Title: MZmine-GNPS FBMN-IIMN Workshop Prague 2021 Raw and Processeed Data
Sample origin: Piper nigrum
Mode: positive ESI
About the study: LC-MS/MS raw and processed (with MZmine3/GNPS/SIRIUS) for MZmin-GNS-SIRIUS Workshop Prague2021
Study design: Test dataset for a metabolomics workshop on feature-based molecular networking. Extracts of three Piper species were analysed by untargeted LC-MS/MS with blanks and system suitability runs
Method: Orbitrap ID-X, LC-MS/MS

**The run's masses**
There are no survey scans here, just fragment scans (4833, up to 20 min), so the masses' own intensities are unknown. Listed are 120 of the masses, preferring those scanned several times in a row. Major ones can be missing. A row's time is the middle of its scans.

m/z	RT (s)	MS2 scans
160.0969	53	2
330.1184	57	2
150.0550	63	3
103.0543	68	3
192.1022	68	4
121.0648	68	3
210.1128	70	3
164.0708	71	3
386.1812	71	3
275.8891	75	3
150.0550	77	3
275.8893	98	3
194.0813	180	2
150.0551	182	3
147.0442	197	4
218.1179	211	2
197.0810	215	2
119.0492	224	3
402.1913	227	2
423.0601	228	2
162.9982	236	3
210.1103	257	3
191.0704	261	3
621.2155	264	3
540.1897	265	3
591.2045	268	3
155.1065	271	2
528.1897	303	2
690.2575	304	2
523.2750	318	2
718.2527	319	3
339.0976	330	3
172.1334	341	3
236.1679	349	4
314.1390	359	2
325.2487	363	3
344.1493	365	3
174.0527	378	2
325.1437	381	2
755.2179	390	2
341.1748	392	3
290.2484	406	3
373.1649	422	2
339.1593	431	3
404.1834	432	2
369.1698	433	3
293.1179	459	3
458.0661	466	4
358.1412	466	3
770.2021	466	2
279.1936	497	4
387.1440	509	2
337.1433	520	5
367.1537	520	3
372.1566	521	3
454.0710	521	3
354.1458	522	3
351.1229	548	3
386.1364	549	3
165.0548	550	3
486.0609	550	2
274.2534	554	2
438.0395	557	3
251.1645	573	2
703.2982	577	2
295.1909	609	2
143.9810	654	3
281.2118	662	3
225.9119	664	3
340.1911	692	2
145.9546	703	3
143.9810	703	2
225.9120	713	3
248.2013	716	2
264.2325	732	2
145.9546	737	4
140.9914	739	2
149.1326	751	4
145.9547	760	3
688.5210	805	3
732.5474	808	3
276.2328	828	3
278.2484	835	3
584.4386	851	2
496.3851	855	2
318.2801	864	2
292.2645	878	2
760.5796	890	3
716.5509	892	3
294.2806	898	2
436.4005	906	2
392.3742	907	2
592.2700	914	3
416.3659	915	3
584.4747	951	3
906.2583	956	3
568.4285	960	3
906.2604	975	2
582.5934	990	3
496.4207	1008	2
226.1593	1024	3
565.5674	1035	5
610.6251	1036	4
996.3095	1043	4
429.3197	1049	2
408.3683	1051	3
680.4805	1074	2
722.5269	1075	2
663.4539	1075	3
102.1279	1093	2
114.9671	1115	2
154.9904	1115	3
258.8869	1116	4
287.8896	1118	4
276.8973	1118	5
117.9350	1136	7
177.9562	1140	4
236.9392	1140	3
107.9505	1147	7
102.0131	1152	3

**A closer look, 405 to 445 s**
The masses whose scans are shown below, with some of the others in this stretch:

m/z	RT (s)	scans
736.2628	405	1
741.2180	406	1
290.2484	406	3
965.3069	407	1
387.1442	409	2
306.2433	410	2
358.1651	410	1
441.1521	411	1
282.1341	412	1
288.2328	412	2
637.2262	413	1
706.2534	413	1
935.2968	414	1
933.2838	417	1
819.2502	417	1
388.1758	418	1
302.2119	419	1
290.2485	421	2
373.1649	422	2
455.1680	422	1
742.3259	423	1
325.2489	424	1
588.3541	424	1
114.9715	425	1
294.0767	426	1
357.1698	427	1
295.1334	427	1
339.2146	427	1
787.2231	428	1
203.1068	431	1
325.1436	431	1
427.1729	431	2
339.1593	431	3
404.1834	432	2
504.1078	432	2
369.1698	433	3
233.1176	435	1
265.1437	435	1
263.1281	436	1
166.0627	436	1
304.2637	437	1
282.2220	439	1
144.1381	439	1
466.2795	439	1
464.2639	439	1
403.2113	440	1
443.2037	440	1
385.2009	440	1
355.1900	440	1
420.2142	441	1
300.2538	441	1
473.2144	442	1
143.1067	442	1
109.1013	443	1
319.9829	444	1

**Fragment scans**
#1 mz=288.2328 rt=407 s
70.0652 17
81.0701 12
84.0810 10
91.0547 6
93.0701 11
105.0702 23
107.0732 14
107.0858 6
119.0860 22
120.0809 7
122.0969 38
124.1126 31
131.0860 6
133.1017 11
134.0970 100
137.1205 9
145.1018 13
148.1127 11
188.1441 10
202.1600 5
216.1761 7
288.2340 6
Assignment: Composition C19H30NO+; not identified further. Another ion of the same compound would help confirm this. Estimated probability 0.96.
Peaks: m/z 70.0652 C4H8N+ | m/z 81.0701 C6H9+ | m/z 84.0810 C5H10N+ | m/z 91.0547 C7H7+ | m/z 93.0701 C7H9+ | m/z 105.0702 C8H9+ | m/z 107.0732 C7H9N+• | m/z 107.0858 C8H11+ | m/z 119.0860 C9H11+ | m/z 120.0809 C8H10N+ | m/z 122.0969 C8H12N+ | m/z 124.1126 C8H14N+ | m/z 131.0860 C10H11+ | m/z 133.1017 C10H13+ | m/z 134.0970 C9H12N+ | m/z 288.2340 precursor

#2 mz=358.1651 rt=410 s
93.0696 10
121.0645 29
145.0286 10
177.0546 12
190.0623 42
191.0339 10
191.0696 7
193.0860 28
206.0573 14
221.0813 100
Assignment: Composition C20H24NO5+; not identified further. Estimated probability 1.00. Class: Cinnamic acids and derivatives.
Peaks: m/z 93.0696 C7H9+ | m/z 121.0645 C8H9O+ | m/z 145.0286 C9H5O2+ | m/z 177.0546 C10H9O3+ | m/z 190.0623 C11H10O3+• | m/z 191.0339 C10H7O4+ | m/z 191.0696 C11H11O3+ | m/z 193.0860 C11H13O3+ | m/z 206.0573 C11H10O4+•

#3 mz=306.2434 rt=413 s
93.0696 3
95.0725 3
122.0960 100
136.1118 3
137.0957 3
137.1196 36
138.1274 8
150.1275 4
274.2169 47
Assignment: Composition C19H32NO2+; not identified further. Estimated probability 1.00.
Peaks: m/z 122.0960 C8H12N+ | m/z 138.1274 C9H16N+ | m/z 274.2169 C18H28NO+

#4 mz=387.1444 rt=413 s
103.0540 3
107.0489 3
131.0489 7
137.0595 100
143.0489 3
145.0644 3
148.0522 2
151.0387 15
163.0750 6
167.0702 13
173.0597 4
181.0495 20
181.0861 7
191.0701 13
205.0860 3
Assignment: Composition C21H23O7+; not identified further. Estimated probability 1.00.
Peaks: m/z 131.0489 C9H7O+ | m/z 137.0595 C8H9O2+ | m/z 151.0387 C8H7O3+ | m/z 163.0750 C10H11O2+ | m/z 167.0702 C9H11O3+ | m/z 173.0597 C11H9O2+ | m/z 181.0495 C9H9O4+ | m/z 181.0861 C10H13O3+ | m/z 191.0701 C11H11O3+

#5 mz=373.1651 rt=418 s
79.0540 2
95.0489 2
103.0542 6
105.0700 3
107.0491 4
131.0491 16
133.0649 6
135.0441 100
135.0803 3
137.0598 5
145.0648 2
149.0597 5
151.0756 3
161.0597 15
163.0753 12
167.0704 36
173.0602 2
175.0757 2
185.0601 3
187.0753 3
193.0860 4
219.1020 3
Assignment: Composition C21H25O6+; not identified further. Estimated probability 1.00.
Peaks: m/z 103.0542 C8H7+ | m/z 107.0491 C7H7O+ | m/z 131.0491 C9H7O+ | m/z 133.0649 C9H9O+ | m/z 135.0441 C8H7O2+ | m/z 137.0598 C8H9O2+ | m/z 149.0597 C9H9O2+ | m/z 161.0597 C10H9O2+ | m/z 163.0753 C10H11O2+ | m/z 167.0704 C9H11O3+

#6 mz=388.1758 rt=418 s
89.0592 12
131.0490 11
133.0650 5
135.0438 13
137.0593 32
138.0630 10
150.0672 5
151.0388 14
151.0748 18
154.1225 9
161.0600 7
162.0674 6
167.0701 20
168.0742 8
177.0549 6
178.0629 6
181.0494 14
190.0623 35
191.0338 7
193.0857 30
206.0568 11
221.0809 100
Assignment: Composition C21H26NO6+; not identified further. Estimated probability 0.99. Class: Cinnamic acids and derivatives.
Peaks: m/z 131.0490 C9H7O+ | m/z 133.0650 C9H9O+ | m/z 135.0438 C8H7O2+ | m/z 137.0593 C8H9O2+ | m/z 151.0388 C8H7O3+ | m/z 151.0748 C9H11O2+ | m/z 154.1225 C9H16NO+ | m/z 161.0600 C10H9O2+ | m/z 167.0701 C9H11O3+ | m/z 177.0549 C10H9O3+ | m/z 181.0494 C9H9O4+ | m/z 190.0623 C11H10O3+• | m/z 191.0338 C10H7O4+ | m/z 193.0857 C11H13O3+ | m/z 206.0568 C11H10O4+• | m/z 221.0809 C12H13O4+

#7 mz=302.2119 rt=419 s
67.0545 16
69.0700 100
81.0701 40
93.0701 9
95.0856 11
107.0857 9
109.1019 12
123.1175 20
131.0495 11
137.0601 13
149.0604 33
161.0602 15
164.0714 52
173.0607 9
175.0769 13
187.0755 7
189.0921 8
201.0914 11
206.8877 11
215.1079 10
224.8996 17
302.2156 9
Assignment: Fragments with one fitting formula: 107.0857 C8H11+, 95.0856 C7H11+, 93.0701 C7H9+, 81.0701 C6H9+, 69.0700 C5H9+, 67.0545 C5H7+. No confident formula. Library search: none.

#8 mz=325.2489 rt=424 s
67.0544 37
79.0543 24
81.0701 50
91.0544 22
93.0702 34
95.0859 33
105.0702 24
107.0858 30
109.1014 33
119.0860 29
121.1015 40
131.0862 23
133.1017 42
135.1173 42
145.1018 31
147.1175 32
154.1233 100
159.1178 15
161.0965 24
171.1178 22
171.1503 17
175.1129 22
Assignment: Tentative composition C18H33N2O3+. The call may need more than this one scan. Estimated probability 0.54.
Peaks: m/z 67.0544 C5H7+ | m/z 79.0543 C6H7+ | m/z 81.0701 C6H9+ | m/z 91.0544 C7H7+ | m/z 93.0702 C7H9+ | m/z 95.0859 C7H11+ | m/z 105.0702 C8H9+ | m/z 107.0858 C8H11+ | m/z 109.1014 C8H13+ | m/z 119.0860 C9H11+ | m/z 121.1015 C9H13+ | m/z 131.0862 C10H11+ | m/z 133.1017 C10H13+ | m/z 135.1173 C10H15+ | m/z 145.1018 C11H13+ | m/z 161.0965 C11H13O+

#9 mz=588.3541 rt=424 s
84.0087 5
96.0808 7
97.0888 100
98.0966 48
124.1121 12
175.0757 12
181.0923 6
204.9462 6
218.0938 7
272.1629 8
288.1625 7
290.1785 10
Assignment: Fragments with one fitting formula: 124.1121 C8H14N+, 98.0966 C6H12N+, 96.0808 C6H10N+. No confident formula. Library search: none.

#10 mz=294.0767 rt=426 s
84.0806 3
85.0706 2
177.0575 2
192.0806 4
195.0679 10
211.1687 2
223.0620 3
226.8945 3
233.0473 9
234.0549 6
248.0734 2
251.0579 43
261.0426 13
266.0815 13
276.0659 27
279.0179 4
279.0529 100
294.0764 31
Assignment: Ion C17H12NO4+, likely [M+H]+ of C17H11NO4; structure open. Estimated probability 0.99.
Peaks: m/z 192.0806 C14H10N+ | m/z 234.0549 C15H8NO2+ | m/z 251.0579 C15H9NO3+• | m/z 266.0815 C16H12NO3+ | m/z 276.0659 C17H10NO3+ | m/z 279.0529 C16H9NO4+• | m/z 294.0764 precursor

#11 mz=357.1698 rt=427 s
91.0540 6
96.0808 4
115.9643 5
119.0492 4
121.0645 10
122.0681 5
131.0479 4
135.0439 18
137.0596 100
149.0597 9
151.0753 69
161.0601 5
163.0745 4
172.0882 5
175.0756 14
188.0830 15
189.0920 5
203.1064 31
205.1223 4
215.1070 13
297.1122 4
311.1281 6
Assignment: Composition C21H25O5+; not identified further. Estimated probability 1.00.
Peaks: m/z 91.0540 C7H7+ | m/z 119.0492 C8H7O+ | m/z 121.0645 C8H9O+ | m/z 131.0479 C9H7O+ | m/z 135.0439 C8H7O2+ | m/z 137.0596 C8H9O2+ | m/z 149.0597 C9H9O2+ | m/z 151.0753 C9H11O2+ | m/z 161.0601 C10H9O2+ | m/z 163.0745 C10H11O2+ | m/z 175.0756 C11H11O2+ | m/z 188.0830 C12H12O2+• | m/z 203.1064 C13H15O2+ | m/z 205.1223 C13H17O2+ | m/z 215.1070 C14H15O2+ | m/z 297.1122 C18H17O4+ | m/z 311.1281 C19H19O4+

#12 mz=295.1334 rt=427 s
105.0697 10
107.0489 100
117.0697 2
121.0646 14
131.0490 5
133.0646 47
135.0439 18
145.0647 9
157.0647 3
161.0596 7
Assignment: Composition C19H19O3+; not identified further. Estimated probability 0.97.
Peaks: m/z 105.0697 C8H9+ | m/z 107.0489 C7H7O+ | m/z 121.0646 C8H9O+ | m/z 131.0490 C9H7O+ | m/z 133.0646 C9H9O+ | m/z 135.0439 C8H7O2+ | m/z 145.0647 C10H9O+ | m/z 161.0596 C10H9O2+

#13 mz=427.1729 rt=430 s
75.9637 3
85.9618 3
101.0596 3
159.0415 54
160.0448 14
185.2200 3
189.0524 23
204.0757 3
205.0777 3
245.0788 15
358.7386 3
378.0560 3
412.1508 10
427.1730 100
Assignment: Ion C22H28NaO7+, likely [M+Na]+ of C22H28O7; structure open. Estimated probability 0.93.
Peaks: m/z 101.0596 C5H9O2+ | m/z 159.0415 C8H8NaO2+ | m/z 189.0524 C9H10NaO3+ | m/z 245.0788 C12H14NaO4+ | m/z 427.1730 precursor
Possible structures for C22H28O7 [M+Na]+ (probability): dihydroclusin, COc1cc(CC(CO)C(CO)Cc2ccc3c(c2)OCO3)cc(OC)c1OC (44%) | something else (56%)

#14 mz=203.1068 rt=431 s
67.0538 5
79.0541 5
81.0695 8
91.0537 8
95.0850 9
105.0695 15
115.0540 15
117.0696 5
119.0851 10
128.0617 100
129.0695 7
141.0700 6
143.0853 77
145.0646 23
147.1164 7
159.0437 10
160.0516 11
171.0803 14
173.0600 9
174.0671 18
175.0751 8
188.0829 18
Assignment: Composition C13H15O2+; not identified further. Estimated probability 0.99.
Peaks: m/z 67.0538 C5H7+ | m/z 79.0541 C6H7+ | m/z 81.0695 C6H9+ | m/z 91.0537 C7H7+ | m/z 95.0850 C7H11+ | m/z 105.0695 C8H9+ | m/z 115.0540 C9H7+ | m/z 117.0696 C9H9+ | m/z 119.0851 C9H11+ | m/z 128.0617 C10H8+• | m/z 129.0695 C10H9+ | m/z 141.0700 C11H9+ | m/z 143.0853 C11H11+ | m/z 145.0646 C10H9O+ | m/z 147.1164 C11H15+ | m/z 159.0437 C10H7O2+ | m/z 160.0516 C10H8O2+• | m/z 171.0803 C12H11O+ | m/z 173.0600 C11H9O2+ | m/z 174.0671 C11H10O2+• | m/z 175.0751 C11H11O2+ | m/z 188.0829 C12H12O2+•

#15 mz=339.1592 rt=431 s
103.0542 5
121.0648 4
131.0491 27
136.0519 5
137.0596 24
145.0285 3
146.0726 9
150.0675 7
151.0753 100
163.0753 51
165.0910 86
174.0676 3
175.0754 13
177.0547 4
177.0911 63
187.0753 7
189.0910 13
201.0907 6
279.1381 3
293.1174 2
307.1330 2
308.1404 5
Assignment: Composition C21H23O4+; not identified further. Estimated probability 0.99.
Peaks: m/z 103.0542 C8H7+ | m/z 131.0491 C9H7O+ | m/z 137.0596 C8H9O2+ | m/z 151.0753 C9H11O2+ | m/z 163.0753 C10H11O2+ | m/z 165.0910 C10H13O2+ | m/z 175.0754 C11H11O2+ | m/z 177.0547 C10H9O3+ | m/z 177.0911 C11H13O2+ | m/z 187.0753 C12H11O2+ | m/z 189.0910 C12H13O2+ | m/z 201.0907 C13H13O2+

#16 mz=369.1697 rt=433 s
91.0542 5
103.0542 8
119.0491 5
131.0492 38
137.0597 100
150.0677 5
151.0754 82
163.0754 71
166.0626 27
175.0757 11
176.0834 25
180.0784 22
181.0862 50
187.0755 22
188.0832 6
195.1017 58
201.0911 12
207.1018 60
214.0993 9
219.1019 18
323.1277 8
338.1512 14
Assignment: Composition C22H25O5+; not identified further. Estimated probability 0.98.
Peaks: m/z 91.0542 C7H7+ | m/z 103.0542 C8H7+ | m/z 119.0491 C8H7O+ | m/z 131.0492 C9H7O+ | m/z 137.0597 C8H9O2+ | m/z 151.0754 C9H11O2+ | m/z 163.0754 C10H11O2+ | m/z 166.0626 C9H10O3+• | m/z 175.0757 C11H11O2+ | m/z 176.0834 C11H12O2+• | m/z 180.0784 C10H12O3+• | m/z 181.0862 C10H13O3+ | m/z 187.0755 C12H11O2+ | m/z 195.1017 C11H15O3+ | m/z 201.0911 C13H13O2+ | m/z 207.1018 C12H15O3+ | m/z 219.1019 C13H15O3+ | m/z 323.1277 C20H19O4+ | m/z 338.1512 C21H22O4+•

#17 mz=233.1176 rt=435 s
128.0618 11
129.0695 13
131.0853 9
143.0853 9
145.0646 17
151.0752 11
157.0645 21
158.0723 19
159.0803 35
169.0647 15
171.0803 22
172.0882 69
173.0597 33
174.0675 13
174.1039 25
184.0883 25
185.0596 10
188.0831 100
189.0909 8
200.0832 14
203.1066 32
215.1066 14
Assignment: Composition C14H17O3+; not identified further. Estimated probability 1.00.
Peaks: m/z 128.0618 C10H8+• | m/z 129.0695 C10H9+ | m/z 131.0853 C10H11+ | m/z 143.0853 C11H11+ | m/z 145.0646 C10H9O+ | m/z 151.0752 C9H11O2+ | m/z 157.0645 C11H9O+ | m/z 158.0723 C11H10O+• | m/z 159.0803 C11H11O+ | m/z 169.0647 C12H9O+ | m/z 171.0803 C12H11O+ | m/z 172.0882 C12H12O+• | m/z 173.0597 C11H9O2+ | m/z 174.0675 C11H10O2+• | m/z 174.1039 C12H14O+• | m/z 184.0883 C13H12O+• | m/z 185.0596 C12H9O2+ | m/z 188.0831 C12H12O2+• | m/z 189.0909 C12H13O2+ | m/z 200.0832 C13H12O2+• | m/z 203.1066 C13H15O2+ | m/z 215.1066 C14H15O2+

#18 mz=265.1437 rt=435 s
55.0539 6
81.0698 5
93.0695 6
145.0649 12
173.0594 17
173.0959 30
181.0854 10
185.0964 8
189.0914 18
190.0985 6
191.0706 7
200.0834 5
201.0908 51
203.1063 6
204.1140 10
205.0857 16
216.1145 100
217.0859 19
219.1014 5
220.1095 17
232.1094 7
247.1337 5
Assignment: Composition C15H21O4+; not identified further. Estimated probability 1.00.
Peaks: m/z 55.0539 C4H7+ | m/z 81.0698 C6H9+ | m/z 93.0695 C7H9+ | m/z 145.0649 C10H9O+ | m/z 173.0959 C12H13O+ | m/z 181.0854 C10H13O3+ | m/z 185.0964 C13H13O+ | m/z 189.0914 C12H13O2+ | m/z 191.0706 C11H11O3+ | m/z 201.0908 C13H13O2+ | m/z 203.1063 C13H15O2+ | m/z 204.1140 C13H16O2+• | m/z 205.0857 C12H13O3+ | m/z 216.1145 C14H16O2+• | m/z 217.0859 C13H13O3+ | m/z 219.1014 C13H15O3+ | m/z 220.1095 C13H16O3+•

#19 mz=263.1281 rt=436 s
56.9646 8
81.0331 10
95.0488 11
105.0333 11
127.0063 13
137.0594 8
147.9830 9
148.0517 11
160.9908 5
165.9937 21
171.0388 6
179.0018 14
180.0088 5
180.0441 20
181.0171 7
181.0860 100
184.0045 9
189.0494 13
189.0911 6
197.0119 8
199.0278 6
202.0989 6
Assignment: Composition C15H19O4+; not identified further. Estimated probability 0.97.
Peaks: m/z 81.0331 C5H5O+ | m/z 95.0488 C6H7O+ | m/z 105.0333 C7H5O+ | m/z 137.0594 C8H9O2+ | m/z 148.0517 C9H8O2+• | m/z 181.0860 C10H13O3+ | m/z 189.0911 C12H13O2+
Possible structures for C15H18O4 [M+H]+ (probability): 2-[2-(3,4,5-trimethoxyphenyl)ethyl]furan, COc1cc(CCc2ccco2)cc(OC)c1OC (10%) | 3-[2-(3,4,5-trimethoxyphenyl)ethyl]furan, COc1cc(CCc2ccoc2)cc(OC)c1OC (4%) | something else (86%)

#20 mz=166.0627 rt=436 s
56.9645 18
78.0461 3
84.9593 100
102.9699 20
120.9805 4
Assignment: Probably not a sample metabolite as such: calcium adduct ion, CaC3H14N2O3+. Estimated probability 0.70.

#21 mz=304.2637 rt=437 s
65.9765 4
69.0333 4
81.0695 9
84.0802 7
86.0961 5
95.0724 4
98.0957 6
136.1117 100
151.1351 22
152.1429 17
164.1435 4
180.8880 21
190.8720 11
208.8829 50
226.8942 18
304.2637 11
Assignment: Composition C20H34NO+; not identified further. Estimated probability 0.99.
Peaks: m/z 81.0695 C6H9+ | m/z 84.0802 C5H10N+ | m/z 86.0961 C5H12N+ | m/z 98.0957 C6H12N+ | m/z 136.1117 C9H14N+ | m/z 152.1429 C10H18N+ | m/z 164.1435 C11H18N+ | m/z 304.2637 precursor

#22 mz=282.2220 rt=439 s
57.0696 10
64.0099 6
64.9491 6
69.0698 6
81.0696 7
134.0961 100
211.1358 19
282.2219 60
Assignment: Composition C20H28N+; not identified further. Estimated probability 1.00.
Peaks: m/z 57.0696 C4H9+ | m/z 69.0698 C5H9+ | m/z 81.0696 C6H9+ | m/z 134.0961 C9H12N+ | m/z 211.1358 C15H17N+• | m/z 282.2219 precursor
Possible structures for C20H27N [M+H]+ (probability): DBDPA, CC(C)(C)c1ccc(Nc2ccc(C(C)(C)C)cc2)cc1 (10%) | N-phenyl-4-(2,4,4-trimethylpentan-2-yl)aniline, CC(C)(C)CC(C)(C)c1ccc(Nc2ccccc2)cc1 (5%) | something else (85%)

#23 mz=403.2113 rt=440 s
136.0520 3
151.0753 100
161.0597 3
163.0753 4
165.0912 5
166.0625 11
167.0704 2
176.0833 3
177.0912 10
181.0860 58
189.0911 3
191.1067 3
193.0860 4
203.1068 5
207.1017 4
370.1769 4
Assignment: Ion C23H31O6+, likely [M+H]+ of C23H30O6; structure open. Estimated probability 0.91.
Peaks: m/z 151.0753 C9H11O2+ | m/z 163.0753 C10H11O2+ | m/z 165.0912 C10H13O2+ | m/z 166.0625 C9H10O3+• | m/z 177.0912 C11H13O2+ | m/z 181.0860 C10H13O3+ | m/z 193.0860 C11H13O3+ | m/z 203.1068 C13H15O2+ | m/z 207.1017 C12H15O3+
Possible structures (probability): COc1ccc(CC2COCC2Cc2cc(OC)c(OC)c(OC)c2)cc1OC as [M+H]+ (in silico) (21%) | COc1ccc(CC(CO)C(CO)Cc2cc(OC)c(OC)c(OC)c2)cc1OC as [M+H-H2O]+ (4%) | something else (75%)

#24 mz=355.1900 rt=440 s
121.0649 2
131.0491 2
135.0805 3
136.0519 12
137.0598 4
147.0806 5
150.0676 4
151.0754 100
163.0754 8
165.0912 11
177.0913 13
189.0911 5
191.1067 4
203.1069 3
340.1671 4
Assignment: Composition C22H27O4+; not identified further. Estimated probability 0.99.
Peaks: m/z 136.0519 C8H8O2+• | m/z 137.0598 C8H9O2+ | m/z 147.0806 C10H11O+ | m/z 151.0754 C9H11O2+ | m/z 163.0754 C10H11O2+ | m/z 165.0912 C10H13O2+ | m/z 177.0913 C11H13O2+ | m/z 189.0911 C12H13O2+

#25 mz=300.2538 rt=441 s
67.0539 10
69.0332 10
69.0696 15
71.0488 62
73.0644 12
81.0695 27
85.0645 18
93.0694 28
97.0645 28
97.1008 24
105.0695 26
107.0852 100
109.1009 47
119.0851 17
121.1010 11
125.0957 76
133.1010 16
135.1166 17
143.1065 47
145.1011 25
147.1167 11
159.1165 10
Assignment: Ion C17H34NO3+, likely [M+NH4]+ of C17H30O3; structure open. Estimated probability 0.83.
Peaks: m/z 67.0539 C5H7+ | m/z 69.0332 C4H5O+ | m/z 69.0696 C5H9+ | m/z 71.0488 C4H7O+ | m/z 73.0644 C4H9O+ | m/z 81.0695 C6H9+ | m/z 85.0645 C5H9O+ | m/z 93.0694 C7H9+ | m/z 97.0645 C6H9O+ | m/z 97.1008 C7H13+ | m/z 105.0695 C8H9+ | m/z 107.0852 C8H11+ | m/z 109.1009 C8H13+ | m/z 119.0851 C9H11+ | m/z 121.1010 C9H13+ | m/z 125.0957 C8H13O+ | m/z 133.1010 C10H13+ | m/z 135.1166 C10H15+ | m/z 143.1065 C8H15O2+ | m/z 145.1011 C11H13+ | m/z 147.1167 C11H15+ | m/z 159.1165 C12H15+

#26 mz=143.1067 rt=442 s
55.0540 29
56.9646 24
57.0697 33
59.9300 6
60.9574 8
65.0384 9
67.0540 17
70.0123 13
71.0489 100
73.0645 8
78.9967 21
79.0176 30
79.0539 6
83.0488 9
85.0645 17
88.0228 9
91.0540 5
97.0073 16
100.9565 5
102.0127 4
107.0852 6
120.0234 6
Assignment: Composition C8H15O2+; not identified further. Estimated probability 1.00.
Peaks: m/z 55.0540 C4H7+ | m/z 57.0697 C4H9+ | m/z 65.0384 C5H5+ | m/z 67.0540 C5H7+ | m/z 71.0489 C4H7O+ | m/z 73.0645 C4H9O+ | m/z 79.0539 C6H7+ | m/z 83.0488 C5H7O+ | m/z 85.0645 C5H9O+ | m/z 91.0540 C7H7+ | m/z 107.0852 C8H11+

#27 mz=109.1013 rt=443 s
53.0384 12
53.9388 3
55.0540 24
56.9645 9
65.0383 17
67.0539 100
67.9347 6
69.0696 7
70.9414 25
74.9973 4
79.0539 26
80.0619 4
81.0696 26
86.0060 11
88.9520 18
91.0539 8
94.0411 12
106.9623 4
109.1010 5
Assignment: Composition C8H13+; not identified further. Estimated probability 1.00.
Peaks: m/z 53.0384 C4H5+ | m/z 55.0540 C4H7+ | m/z 65.0383 C5H5+ | m/z 67.0539 C5H7+ | m/z 69.0696 C5H9+ | m/z 79.0539 C6H7+ | m/z 81.0696 C6H9+ | m/z 109.1010 precursor

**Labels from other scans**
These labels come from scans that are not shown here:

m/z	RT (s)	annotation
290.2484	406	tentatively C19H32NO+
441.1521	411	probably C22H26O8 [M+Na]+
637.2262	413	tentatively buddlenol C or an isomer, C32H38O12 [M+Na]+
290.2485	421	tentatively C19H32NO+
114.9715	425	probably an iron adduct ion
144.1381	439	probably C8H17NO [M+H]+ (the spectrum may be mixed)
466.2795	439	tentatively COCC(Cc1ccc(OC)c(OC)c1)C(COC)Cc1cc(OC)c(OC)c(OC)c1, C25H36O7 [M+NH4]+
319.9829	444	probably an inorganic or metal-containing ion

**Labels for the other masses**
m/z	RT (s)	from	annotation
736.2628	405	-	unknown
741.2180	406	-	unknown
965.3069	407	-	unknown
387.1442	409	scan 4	C21H23O7+
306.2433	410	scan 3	C19H32NO2+
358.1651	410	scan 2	C20H24NO5+
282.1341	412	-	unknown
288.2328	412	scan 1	probably C19H30NO+
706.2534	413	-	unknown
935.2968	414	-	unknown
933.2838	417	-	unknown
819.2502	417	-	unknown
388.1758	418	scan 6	C21H26NO6+
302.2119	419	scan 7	unknown
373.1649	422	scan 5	C21H25O6+
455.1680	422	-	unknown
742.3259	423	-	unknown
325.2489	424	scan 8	tentatively C18H33N2O3+
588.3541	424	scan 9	unknown
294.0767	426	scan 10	probably C17H11NO4 [M+H]+
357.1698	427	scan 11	C21H25O5+
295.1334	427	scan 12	C19H19O3+
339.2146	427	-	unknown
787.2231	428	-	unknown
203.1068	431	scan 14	C13H15O2+
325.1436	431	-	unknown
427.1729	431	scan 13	probably C22H28O7 [M+Na]+
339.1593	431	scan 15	C21H23O4+
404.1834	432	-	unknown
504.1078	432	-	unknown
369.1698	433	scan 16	C22H25O5+
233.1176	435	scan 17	C14H17O3+
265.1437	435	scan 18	C15H21O4+
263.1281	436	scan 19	C15H19O4+
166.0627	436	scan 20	probably a calcium adduct ion
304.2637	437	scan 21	C20H34NO+
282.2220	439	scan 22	C20H28N+
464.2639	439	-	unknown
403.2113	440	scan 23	probably C23H30O6 [M+H]+
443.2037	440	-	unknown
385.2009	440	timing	probably [M+H-H2O]+ of the molecule that gives 403.2113 (C23H30O6)
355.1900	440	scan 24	C22H27O4+
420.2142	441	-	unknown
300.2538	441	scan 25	probably C17H30O3 [M+NH4]+
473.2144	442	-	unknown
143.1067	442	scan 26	C8H15O2+
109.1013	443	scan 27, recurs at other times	C8H13+ (perhaps background, or a peak's tail)

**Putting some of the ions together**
- At 440 s, 2 masses probably come from one molecule, C23H30O6: 403.2113 [M+H]+ and 385.2009 [M+H-H2O]+.